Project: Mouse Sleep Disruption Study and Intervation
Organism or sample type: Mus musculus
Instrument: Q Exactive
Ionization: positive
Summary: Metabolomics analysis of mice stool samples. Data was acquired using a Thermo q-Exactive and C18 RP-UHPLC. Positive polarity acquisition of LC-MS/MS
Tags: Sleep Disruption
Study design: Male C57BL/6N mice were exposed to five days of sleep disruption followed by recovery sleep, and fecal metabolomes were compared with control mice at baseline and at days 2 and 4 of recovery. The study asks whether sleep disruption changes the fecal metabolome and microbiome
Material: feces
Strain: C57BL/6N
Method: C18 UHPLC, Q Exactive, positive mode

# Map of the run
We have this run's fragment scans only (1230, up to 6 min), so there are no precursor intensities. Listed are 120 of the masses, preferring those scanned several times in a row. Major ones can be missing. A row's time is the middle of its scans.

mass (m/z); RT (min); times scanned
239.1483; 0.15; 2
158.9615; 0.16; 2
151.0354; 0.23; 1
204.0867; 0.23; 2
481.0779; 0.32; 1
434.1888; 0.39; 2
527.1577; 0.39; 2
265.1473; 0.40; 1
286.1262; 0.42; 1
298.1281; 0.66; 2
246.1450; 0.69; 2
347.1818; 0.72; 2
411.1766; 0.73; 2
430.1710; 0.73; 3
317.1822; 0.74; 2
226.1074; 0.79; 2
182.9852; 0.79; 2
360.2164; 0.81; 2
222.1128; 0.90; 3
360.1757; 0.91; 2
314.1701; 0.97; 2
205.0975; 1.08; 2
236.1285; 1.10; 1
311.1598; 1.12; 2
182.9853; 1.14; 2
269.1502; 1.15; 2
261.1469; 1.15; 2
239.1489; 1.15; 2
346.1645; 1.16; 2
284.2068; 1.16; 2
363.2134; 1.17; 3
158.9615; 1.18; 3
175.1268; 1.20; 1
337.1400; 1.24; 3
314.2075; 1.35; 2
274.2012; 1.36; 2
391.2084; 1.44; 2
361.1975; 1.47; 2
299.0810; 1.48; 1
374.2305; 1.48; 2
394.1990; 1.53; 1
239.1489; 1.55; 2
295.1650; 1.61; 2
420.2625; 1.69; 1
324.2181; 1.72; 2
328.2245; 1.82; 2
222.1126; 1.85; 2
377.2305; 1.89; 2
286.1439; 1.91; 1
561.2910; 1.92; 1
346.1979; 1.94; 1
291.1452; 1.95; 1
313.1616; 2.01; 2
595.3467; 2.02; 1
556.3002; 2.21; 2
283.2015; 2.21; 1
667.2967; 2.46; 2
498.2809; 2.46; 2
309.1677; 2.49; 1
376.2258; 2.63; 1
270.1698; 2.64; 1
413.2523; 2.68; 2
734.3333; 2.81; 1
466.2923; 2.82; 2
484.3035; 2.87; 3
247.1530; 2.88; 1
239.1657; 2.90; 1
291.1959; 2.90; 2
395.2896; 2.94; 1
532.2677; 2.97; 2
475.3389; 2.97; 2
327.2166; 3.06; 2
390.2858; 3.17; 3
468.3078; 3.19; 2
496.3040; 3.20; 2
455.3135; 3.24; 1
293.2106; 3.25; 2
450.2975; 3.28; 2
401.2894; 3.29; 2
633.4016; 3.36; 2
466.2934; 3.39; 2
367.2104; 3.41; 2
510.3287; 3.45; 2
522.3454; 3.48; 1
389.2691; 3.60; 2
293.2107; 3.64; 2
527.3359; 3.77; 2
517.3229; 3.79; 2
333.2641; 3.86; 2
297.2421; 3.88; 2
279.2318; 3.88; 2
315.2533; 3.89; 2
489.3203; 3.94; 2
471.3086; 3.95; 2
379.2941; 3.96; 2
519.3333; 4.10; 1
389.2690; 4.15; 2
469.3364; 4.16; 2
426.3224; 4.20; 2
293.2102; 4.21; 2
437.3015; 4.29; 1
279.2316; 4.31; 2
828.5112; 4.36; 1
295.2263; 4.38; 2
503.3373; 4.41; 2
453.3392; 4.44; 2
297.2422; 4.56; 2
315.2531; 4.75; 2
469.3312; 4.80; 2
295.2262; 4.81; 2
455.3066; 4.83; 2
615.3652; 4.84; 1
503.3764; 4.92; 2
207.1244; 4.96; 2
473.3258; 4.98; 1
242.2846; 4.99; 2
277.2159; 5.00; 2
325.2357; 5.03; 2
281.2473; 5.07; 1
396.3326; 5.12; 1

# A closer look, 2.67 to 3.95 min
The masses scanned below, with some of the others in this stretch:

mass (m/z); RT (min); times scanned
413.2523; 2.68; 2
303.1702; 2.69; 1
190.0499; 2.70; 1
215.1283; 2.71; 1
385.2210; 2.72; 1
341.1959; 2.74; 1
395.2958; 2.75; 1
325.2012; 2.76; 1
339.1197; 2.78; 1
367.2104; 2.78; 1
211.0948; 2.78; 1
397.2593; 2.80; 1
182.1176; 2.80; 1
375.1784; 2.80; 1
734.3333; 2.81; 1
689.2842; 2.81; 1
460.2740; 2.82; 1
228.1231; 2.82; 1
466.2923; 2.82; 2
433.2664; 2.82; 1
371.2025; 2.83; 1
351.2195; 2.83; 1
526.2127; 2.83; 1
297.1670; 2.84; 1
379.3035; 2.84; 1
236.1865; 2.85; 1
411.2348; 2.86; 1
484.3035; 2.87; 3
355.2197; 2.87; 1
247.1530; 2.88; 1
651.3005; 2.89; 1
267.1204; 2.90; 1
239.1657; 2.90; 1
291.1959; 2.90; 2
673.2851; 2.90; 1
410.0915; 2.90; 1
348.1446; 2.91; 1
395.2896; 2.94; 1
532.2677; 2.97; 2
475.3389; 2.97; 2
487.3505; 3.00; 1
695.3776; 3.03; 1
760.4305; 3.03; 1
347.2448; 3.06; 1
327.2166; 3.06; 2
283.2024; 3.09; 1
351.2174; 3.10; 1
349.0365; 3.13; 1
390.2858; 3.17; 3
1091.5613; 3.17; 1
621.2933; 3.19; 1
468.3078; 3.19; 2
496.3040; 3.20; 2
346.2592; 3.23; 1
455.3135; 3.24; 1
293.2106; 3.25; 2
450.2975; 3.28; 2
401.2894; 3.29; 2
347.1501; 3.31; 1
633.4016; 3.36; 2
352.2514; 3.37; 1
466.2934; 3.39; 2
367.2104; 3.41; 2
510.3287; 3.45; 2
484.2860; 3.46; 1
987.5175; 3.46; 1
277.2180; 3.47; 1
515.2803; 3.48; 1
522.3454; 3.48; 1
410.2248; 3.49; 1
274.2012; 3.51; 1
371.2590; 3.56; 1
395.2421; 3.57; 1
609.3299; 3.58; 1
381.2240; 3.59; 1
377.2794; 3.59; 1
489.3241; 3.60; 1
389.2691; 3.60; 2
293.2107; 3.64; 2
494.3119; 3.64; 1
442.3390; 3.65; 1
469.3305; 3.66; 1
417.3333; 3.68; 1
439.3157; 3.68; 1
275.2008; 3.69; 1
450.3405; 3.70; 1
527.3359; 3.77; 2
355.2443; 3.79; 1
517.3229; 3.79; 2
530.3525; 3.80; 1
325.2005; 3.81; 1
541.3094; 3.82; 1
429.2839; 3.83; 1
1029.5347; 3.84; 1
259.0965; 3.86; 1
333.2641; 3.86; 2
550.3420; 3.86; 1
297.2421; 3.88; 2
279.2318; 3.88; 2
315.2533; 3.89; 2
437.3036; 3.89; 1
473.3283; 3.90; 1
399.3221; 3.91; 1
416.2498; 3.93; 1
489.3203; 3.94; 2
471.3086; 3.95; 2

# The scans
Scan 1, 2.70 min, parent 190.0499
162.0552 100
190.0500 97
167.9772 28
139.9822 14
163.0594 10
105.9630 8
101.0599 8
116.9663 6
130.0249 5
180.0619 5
Likely Kynurenic acid, O=C(O)c1cc(=O)c2ccccc2[nH]1 (C10H7NO3, [M+H]+). (p = 0.72). Class: Quinolines and derivatives. This scan alone may not settle the call.
Chance of each structure for C10H7NO3 [M+H]+: 0.72 Kynurenic acid, O=C(O)c1cc(=O)c2ccccc2[nH]1; 0.28 other
Assigned peaks: 162.0552: C9H8NO2+ (loss of CO); 190.0500: C10H8NO3+ precursor

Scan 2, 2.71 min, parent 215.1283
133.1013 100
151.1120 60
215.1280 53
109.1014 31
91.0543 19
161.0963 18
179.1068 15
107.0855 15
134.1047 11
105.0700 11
A weak lead: FA 11:2;O2, C11H18O4, [M+H]+. (p = 0.60).
Assigned peaks: 91.0543: C7H7+; 105.0700: C8H9+; 107.0855: C8H11+; 109.1014: C8H13+; 133.1013: C10H13+; 151.1120: C10H15O+ (loss of CH2O2 + H2O); 161.0963: C11H13O+ (loss of 3 H2O); 179.1068: C11H15O2+ (loss of 2 H2O); 215.1280: C11H19O4+ precursor

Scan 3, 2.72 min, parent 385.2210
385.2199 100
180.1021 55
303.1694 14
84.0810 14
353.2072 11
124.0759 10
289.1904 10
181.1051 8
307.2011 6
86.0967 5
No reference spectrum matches. Formula: undetermined. Small ions: 86.0967 C5H12N+, 84.0810 C5H10N+.

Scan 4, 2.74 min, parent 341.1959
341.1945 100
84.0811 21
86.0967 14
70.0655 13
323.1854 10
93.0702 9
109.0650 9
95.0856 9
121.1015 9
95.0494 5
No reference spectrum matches. Formula: undetermined. Losses from the precursor: H2O to 323.1854. Small ions: 121.1015 C9H13+, 95.0856 C7H11+, 93.0702 C7H9+, 86.0967 C5H12N+, 84.0811 C5H10N+, 70.0655 C4H8N+.

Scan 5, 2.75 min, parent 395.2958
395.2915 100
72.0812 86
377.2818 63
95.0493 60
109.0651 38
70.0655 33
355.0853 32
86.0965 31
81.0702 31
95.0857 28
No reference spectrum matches. Formula: undetermined. Small ions: 95.0857 C7H11+, 86.0965 C5H12N+, 81.0702 C6H9+, 72.0812 C4H10N+, 70.0655 C4H8N+.

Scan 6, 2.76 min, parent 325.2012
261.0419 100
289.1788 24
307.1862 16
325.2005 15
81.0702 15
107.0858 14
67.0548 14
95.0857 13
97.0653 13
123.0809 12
Ion formula probably C18H29O5+. (p = 0.69).
Assigned peaks: 67.0548: C5H7+; 81.0702: C6H9+; 95.0857: C7H11+; 97.0653: C6H9O+; 107.0858: C8H11+; 123.0809: C8H11O+; 289.1788: C18H25O3+ (loss of 2 H2O); 325.2005: C18H29O5+ precursor

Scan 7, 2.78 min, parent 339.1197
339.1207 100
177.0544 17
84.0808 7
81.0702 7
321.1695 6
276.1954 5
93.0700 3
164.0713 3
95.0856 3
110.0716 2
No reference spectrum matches. Formula: undetermined. Small ions: 95.0856 C7H11+, 93.0700 C7H9+, 84.0808 C5H10N+, 81.0702 C6H9+.

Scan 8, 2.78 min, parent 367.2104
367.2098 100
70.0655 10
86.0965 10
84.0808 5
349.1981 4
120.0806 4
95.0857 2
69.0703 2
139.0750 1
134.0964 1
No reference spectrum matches. Formula: undetermined. Small ions: 134.0964 C9H12N+, 120.0806 C8H10N+, 95.0857 C7H11+, 86.0965 C5H12N+, 84.0808 C5H10N+, 70.0655 C4H8N+, 69.0703 C5H9+.

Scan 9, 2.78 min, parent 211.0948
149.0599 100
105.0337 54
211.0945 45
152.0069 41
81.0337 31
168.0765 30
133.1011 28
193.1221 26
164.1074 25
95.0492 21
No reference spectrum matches. Formula: undetermined. Small ions: 168.0765 C7H10N3O2+, 133.1011 C10H13+.

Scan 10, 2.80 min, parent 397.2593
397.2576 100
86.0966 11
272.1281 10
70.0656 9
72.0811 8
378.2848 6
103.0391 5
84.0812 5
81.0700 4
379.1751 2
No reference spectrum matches. Formula candidates: C23H33N4O2+, score 0.14. Small ions: 103.0391 C4H7O3+, 86.0966 C5H12N+, 84.0812 C5H10N+, 81.0700 C6H9+, 72.0811 C4H10N+, 70.0656 C4H8N+.

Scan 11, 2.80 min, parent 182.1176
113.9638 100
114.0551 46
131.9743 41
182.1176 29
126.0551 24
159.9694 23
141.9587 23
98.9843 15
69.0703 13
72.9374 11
Ion formula probably C10H16NO2+. This scan alone may not settle the call. Much of the strong signal is not assigned to this ion.

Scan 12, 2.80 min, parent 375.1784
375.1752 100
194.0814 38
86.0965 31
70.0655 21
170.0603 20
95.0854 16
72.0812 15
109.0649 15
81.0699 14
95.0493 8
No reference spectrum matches. Formula: undetermined. Small ions: 95.0854 C7H11+, 86.0965 C5H12N+, 81.0699 C6H9+, 72.0812 C4H10N+, 70.0655 C4H8N+.

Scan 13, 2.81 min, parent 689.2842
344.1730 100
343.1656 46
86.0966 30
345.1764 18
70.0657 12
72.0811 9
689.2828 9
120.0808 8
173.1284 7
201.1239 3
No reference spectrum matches. Formula: undetermined. Small ions: 120.0808 C8H10N+, 86.0966 C5H12N+, 72.0811 C4H10N+, 70.0657 C4H8N+.

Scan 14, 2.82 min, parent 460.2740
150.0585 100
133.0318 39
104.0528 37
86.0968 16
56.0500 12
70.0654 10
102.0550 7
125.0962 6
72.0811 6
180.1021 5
C23H42NO6S+; most likely C23H41NO6S as [M+H]+. No structure assigned. (p = 0.71). Class: Carboxylic acids and derivatives.
Assigned peaks: 56.0500: C3H6N+; 70.0654: C4H8N+; 72.0811: C4H10N+; 86.0968: C5H12N+; 102.0550: C4H8NO2+; 104.0528: C4H10NS+; 125.0962: C8H13O+; 133.0318: C5H9O2S+; 150.0585: C5H12NO2S+; 180.1021: C10H14NO2+

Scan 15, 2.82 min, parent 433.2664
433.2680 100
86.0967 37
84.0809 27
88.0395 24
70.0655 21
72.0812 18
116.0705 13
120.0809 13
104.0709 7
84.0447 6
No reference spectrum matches. Formula candidates: C19H37N4O7+, score 0.23; C20H41N4O2S2+, score 0.16. Small ions: 120.0809 C8H10N+, 116.0705 C5H10NO2+, 104.0709 C4H10NO2+, 88.0395 C3H6NO2+, 86.0967 C5H12N+, 84.0809 C5H10N+, 84.0447 C4H6NO+, 72.0812 C4H10N+, 70.0655 C4H8N+.

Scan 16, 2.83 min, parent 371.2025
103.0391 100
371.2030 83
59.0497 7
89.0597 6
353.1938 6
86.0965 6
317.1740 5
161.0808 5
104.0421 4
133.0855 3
Ion formula probably C17H32NaO7+. (p = 0.78).
Assigned peaks: 59.0497: C3H7O+; 89.0597: C4H9O2+; 103.0391: C4H7O3+; 161.0808: C7H13O4+; 353.1938: C17H30NaO6+ (loss of H2O); 371.2030: C17H32NaO7+ precursor

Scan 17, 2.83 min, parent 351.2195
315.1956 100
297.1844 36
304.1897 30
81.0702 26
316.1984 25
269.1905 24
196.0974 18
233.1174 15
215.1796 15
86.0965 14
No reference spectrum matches. Formula: undetermined. Small ions: 86.0965 C5H12N+, 81.0702 C6H9+.

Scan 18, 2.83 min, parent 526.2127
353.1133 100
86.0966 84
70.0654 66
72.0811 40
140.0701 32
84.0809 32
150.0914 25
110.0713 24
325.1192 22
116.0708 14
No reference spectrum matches. Formula: undetermined. Small ions: 116.0708 C5H10NO2+, 86.0966 C5H12N+, 84.0809 C5H10N+, 72.0811 C4H10N+, 70.0654 C4H8N+.

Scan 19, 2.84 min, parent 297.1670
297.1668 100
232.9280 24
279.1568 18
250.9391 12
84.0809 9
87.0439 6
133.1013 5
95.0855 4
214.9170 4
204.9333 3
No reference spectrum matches. Formula: undetermined. Losses from the precursor: H2O to 279.1568. Small ions: 133.1013 C10H13+, 95.0855 C7H11+, 87.0439 C4H7O2+, 84.0809 C5H10N+.

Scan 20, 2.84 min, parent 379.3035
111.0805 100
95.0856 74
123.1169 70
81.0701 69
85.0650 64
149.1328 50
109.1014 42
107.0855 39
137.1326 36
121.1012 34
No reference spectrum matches. Formula: undetermined. Small ions: 149.1328 C11H17+, 137.1326 C10H17+, 123.1169 C9H15+, 121.1012 C9H13+, 109.1014 C8H13+, 107.0855 C8H11+, 95.0856 C7H11+, 81.0701 C6H9+.

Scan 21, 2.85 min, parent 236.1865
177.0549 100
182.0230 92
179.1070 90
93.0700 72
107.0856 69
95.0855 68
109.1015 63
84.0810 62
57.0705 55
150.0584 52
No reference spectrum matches. Formula: undetermined. Small ions: 57.0705 C4H9+.

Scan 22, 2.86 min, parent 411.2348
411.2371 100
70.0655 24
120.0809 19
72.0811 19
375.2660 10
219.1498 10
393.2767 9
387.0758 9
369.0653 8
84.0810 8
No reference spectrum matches. Formula: undetermined. Small ions: 120.0809 C8H10N+, 84.0810 C5H10N+, 72.0811 C4H10N+, 70.0655 C4H8N+.

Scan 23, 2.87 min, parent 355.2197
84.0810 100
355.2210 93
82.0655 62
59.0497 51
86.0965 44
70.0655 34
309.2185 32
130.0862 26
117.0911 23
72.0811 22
Ion formula probably C18H31N2O5+. (p = 0.78).
Assigned peaks: 59.0497: C3H7O+; 70.0655: C4H8N+; 72.0811: C4H10N+; 82.0655: C5H8N+; 84.0810: C5H10N+; 86.0965: C5H12N+; 117.0911: C6H13O2+; 130.0862: C6H12NO2+; 309.2185: C17H29N2O3+ (loss of CH2O2); 355.2210: C18H31N2O5+ precursor

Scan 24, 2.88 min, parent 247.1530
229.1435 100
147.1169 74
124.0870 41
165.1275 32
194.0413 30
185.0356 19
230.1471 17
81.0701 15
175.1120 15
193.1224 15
C12H23O5+; most likely C12H22O5 as [M+H]+. No structure assigned. (p = 0.82).
Assigned peaks: 81.0701: C6H9+; 147.1169: C11H15+; 165.1275: C11H17O+; 175.1120: C12H15O+; 193.1224: C12H17O2+ (loss of 3 H2O); 229.1435: C12H21O4+ (loss of H2O)

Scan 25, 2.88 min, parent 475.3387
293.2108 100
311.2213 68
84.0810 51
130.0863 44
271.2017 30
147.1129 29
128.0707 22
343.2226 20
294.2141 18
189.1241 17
Ion formula probably C24H47N2O7+. (p = 0.59).
Assigned peaks: 84.0810: C5H10N+; 128.0707: C6H10NO2+; 130.0863: C6H12NO2+; 147.1129: C6H15N2O2+; 189.1241: C8H17N2O3+; 271.2017: C14H27N2O3+; 311.2213: C18H31O4+; 343.2226: C17H31N2O5+

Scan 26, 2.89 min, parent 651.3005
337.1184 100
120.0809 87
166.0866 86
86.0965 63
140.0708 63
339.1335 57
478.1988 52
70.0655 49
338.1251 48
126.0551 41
C34H43N4O9+; most likely C34H42N4O9 as [M+H]+. No structure assigned. (p = 0.85).
Assigned peaks: 70.0655: C4H8N+; 86.0965: C5H12N+; 120.0809: C8H10N+; 126.0551: C6H8NO2+; 140.0708: C7H10NO2+; 166.0866: C9H12NO2+; 337.1184: C19H17N2O4+; 338.1251: C16H20NO7+; 339.1335: C19H19N2O4+; 478.1988: C26H28N3O6+

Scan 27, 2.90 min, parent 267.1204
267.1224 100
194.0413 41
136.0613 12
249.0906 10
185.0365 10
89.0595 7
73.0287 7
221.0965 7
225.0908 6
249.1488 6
The ion is C12H20NaO5+. This ion alone may not settle the call.

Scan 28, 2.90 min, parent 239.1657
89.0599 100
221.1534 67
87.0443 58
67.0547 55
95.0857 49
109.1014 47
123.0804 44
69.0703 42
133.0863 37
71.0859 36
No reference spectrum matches. Formula: undetermined. Small ions: 109.1014 C8H13+, 95.0857 C7H11+, 89.0599 C4H9O2+, 87.0443 C4H7O2+, 71.0859 C5H11+, 69.0703 C5H9+, 67.0547 C5H7+.

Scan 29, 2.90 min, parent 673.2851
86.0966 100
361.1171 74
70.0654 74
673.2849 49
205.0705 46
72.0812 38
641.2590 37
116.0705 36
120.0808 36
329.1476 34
Comes out with scan 26, and together they fit one molecule, C34H42N4O9, as [M+H]+ there and [M+Na]+ here. The ion is then C34H42N4NaO9+.
Assigned peaks: 70.0654: C4H8N+; 72.0812: C4H10N+; 86.0966: C5H12N+; 116.0705: C5H10NO2+; 120.0808: C8H10N+; 641.2590: C33H38N4NaO8+ (loss of CH4O); 673.2849: C34H42N4NaO9+ precursor

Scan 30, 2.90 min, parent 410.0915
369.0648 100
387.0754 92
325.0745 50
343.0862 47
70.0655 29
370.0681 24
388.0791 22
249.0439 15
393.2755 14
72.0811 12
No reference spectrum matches. Formula: undetermined. Small ions: 72.0811 C4H10N+, 70.0655 C4H8N+.

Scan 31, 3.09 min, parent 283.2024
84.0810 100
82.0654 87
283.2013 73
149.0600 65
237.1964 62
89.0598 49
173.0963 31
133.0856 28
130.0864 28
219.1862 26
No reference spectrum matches. Formula candidates: C15H27N2O3+, score 0.87. If right, neutral C15H26N2O3, [M+H]+. If C15H27N2O3+: fragments: 237.1964 C14H25N2O+, 219.1862 C14H23N2+, 173.0963 C12H13O+, 149.0600 C9H9O2+, 130.0864 C6H12NO2+, 84.0810 C5H10N+, 82.0654 C5H8N+. Losses from the precursor: CH2O2 to 237.1964, CH2O2 + H2O to 219.1862.

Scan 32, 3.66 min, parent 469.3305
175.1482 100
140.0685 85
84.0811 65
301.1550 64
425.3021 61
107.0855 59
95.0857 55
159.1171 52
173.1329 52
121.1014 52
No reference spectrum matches. Formula: undetermined. Small ions: 173.1329 C13H17+, 159.1171 C12H15+, 121.1014 C9H13+, 107.0855 C8H11+, 95.0857 C7H11+, 84.0811 C5H10N+.

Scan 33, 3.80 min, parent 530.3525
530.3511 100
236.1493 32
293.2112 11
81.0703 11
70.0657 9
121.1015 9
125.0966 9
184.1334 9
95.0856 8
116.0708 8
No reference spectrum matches. Formula candidates: C28H52NO6S+, score 0.35. Small ions: 125.0966 C8H13O+, 121.1015 C9H13+, 116.0708 C5H10NO2+, 95.0856 C7H11+, 81.0703 C6H9+, 70.0657 C4H8N+.

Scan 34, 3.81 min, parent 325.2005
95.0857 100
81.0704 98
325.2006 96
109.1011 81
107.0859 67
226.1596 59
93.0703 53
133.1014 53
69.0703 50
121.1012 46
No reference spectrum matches. Formula: undetermined. Small ions: 133.1014 C10H13+, 121.1012 C9H13+, 109.1011 C8H13+, 107.0859 C8H11+, 95.0857 C7H11+, 93.0703 C7H9+, 81.0704 C6H9+, 69.0703 C5H9+.

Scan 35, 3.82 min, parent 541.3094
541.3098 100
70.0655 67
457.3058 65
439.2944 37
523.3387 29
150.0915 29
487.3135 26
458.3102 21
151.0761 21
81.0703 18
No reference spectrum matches. Formula: undetermined. Small ions: 81.0703 C6H9+, 70.0655 C4H8N+.

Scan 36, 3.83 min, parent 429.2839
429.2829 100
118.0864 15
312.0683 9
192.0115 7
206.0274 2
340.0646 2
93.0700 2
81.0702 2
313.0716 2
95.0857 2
Ion formula probably C21H42NaO7+. This ion alone may not settle the call.

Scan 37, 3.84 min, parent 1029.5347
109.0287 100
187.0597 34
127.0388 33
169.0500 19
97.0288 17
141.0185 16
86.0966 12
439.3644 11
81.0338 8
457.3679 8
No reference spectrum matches. Formula: undetermined. Small ions: 97.0288 C5H5O2+, 86.0966 C5H12N+, 81.0338 C5H5O+.

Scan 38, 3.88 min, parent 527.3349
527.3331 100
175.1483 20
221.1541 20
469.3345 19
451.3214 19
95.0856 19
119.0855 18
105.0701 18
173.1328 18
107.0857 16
C27H47N2O8+; most likely C27H46N2O8 as [M+H]+. No structure assigned. This scan alone may not settle the call. (p = 0.70).
Assigned peaks: 95.0856: C7H11+; 105.0701: C8H9+; 107.0857: C8H11+; 119.0855: C9H11+; 173.1328: C13H17+; 175.1483: C13H19+; 221.1541: C14H21O2+; 527.3331: C27H47N2O8+ precursor

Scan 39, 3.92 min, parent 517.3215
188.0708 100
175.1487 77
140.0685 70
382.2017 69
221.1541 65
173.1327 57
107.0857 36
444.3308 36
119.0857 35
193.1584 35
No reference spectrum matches. Formula: undetermined. Small ions: 173.1327 C13H17+, 119.0857 C9H11+, 107.0857 C8H11+.

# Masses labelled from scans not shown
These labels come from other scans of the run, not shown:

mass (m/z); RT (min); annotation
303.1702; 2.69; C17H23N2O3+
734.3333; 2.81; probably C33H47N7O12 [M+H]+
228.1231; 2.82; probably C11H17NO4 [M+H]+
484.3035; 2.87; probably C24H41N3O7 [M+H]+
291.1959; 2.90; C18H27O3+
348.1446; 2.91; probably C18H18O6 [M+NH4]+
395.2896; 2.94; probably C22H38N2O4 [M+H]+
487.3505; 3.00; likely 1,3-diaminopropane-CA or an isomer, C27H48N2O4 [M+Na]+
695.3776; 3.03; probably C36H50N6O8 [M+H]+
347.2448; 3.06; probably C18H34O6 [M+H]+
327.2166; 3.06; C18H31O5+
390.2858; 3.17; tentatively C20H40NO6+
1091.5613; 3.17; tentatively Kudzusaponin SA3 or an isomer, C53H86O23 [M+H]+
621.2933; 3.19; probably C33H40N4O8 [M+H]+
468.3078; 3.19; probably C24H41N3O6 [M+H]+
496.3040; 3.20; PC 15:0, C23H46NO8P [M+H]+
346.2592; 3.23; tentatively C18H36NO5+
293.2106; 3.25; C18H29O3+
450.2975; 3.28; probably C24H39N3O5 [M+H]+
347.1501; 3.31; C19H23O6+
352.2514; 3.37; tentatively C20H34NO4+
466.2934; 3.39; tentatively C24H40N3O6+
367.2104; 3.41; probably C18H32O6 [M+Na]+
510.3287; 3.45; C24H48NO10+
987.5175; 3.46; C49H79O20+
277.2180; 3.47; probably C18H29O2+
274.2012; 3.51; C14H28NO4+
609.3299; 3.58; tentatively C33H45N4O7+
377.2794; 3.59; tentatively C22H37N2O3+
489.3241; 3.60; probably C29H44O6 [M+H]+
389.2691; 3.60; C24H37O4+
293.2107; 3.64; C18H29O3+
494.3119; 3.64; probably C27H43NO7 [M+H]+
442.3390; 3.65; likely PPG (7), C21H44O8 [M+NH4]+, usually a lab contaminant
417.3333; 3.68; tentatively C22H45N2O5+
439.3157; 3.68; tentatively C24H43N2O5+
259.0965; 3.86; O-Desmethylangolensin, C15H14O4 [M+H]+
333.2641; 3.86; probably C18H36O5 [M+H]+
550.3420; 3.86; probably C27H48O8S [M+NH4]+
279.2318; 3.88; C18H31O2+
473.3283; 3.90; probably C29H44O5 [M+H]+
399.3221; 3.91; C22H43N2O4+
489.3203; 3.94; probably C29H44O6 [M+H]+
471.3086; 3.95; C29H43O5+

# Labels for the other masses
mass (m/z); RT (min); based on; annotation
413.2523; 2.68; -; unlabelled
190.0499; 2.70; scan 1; likely Kynurenic acid, C10H7NO3 [M+H]+
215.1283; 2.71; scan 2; tentatively FA 11:2;O2, C11H18O4 [M+H]+
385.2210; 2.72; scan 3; unlabelled
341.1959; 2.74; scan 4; unlabelled
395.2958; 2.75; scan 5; unlabelled
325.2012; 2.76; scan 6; tentatively C18H29O5+
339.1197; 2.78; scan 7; unlabelled
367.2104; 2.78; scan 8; unlabelled
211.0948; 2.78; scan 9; unlabelled
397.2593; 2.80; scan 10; unlabelled
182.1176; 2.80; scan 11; tentatively C10H16NO2+ (the spectrum may be mixed)
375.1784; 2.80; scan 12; unlabelled
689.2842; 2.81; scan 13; unlabelled
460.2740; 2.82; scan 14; probably C23H41NO6S [M+H]+
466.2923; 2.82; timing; probably [M+H-H2O]+ of the molecule that gives 484.3035 (C24H41N3O7)
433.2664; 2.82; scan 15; unlabelled
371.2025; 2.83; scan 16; tentatively C17H32NaO7+
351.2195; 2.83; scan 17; unlabelled
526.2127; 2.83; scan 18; unlabelled
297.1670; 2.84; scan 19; unlabelled
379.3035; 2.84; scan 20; unlabelled
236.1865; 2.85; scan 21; unlabelled
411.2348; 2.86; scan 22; unlabelled
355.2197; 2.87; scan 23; tentatively C18H31N2O5+
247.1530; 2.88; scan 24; probably C12H22O5 [M+H]+
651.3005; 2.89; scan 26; probably C34H42N4O9 [M+H]+
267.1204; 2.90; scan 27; probably C12H20NaO5+
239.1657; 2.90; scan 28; unlabelled
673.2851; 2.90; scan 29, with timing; probably [M+Na]+ of the molecule that gives 651.3005 (C34H42N4O9)
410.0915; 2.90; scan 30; unlabelled
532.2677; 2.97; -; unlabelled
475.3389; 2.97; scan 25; tentatively C24H47N2O7+
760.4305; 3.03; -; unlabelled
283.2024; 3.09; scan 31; unlabelled
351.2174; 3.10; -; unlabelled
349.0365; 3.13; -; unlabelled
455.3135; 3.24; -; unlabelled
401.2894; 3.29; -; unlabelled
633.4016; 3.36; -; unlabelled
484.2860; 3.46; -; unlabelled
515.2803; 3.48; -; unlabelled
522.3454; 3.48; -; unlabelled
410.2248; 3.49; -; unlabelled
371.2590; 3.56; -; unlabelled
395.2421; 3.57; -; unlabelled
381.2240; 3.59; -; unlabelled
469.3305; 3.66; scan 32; unlabelled
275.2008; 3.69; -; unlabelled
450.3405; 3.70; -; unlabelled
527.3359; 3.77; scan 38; probably C27H46N2O8 [M+H]+
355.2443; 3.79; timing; probably [M+Na]+ of the molecule that gives 333.2641 (C18H36O5)
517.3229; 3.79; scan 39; unlabelled
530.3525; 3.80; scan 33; unlabelled
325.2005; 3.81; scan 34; unlabelled
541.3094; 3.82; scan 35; unlabelled
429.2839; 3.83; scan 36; tentatively C21H42NaO7+
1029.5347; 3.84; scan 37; unlabelled
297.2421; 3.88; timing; probably [M+H-2H2O]+ of the molecule that gives 333.2641 (C18H36O5)
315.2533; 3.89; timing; probably [M+H-H2O]+ of the molecule that gives 333.2641 (C18H36O5)
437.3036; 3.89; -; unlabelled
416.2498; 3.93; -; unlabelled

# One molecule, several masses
- At 2.87 min, 2 masses probably come from one molecule, C24H41N3O7: 484.3035 [M+H]+ and 466.2923 [M+H-H2O]+.
- At 2.89 min, 2 masses probably come from one molecule, C34H42N4O9: 651.3005 [M+H]+ and 673.2851 [M+Na]+.
- At 3.86 min, 4 masses probably come from one molecule, C18H36O5: 333.2641 [M+H]+, 355.2443 [M+Na]+, 315.2533 [M+H-H2O]+ and 297.2421 [M+H-2H2O]+.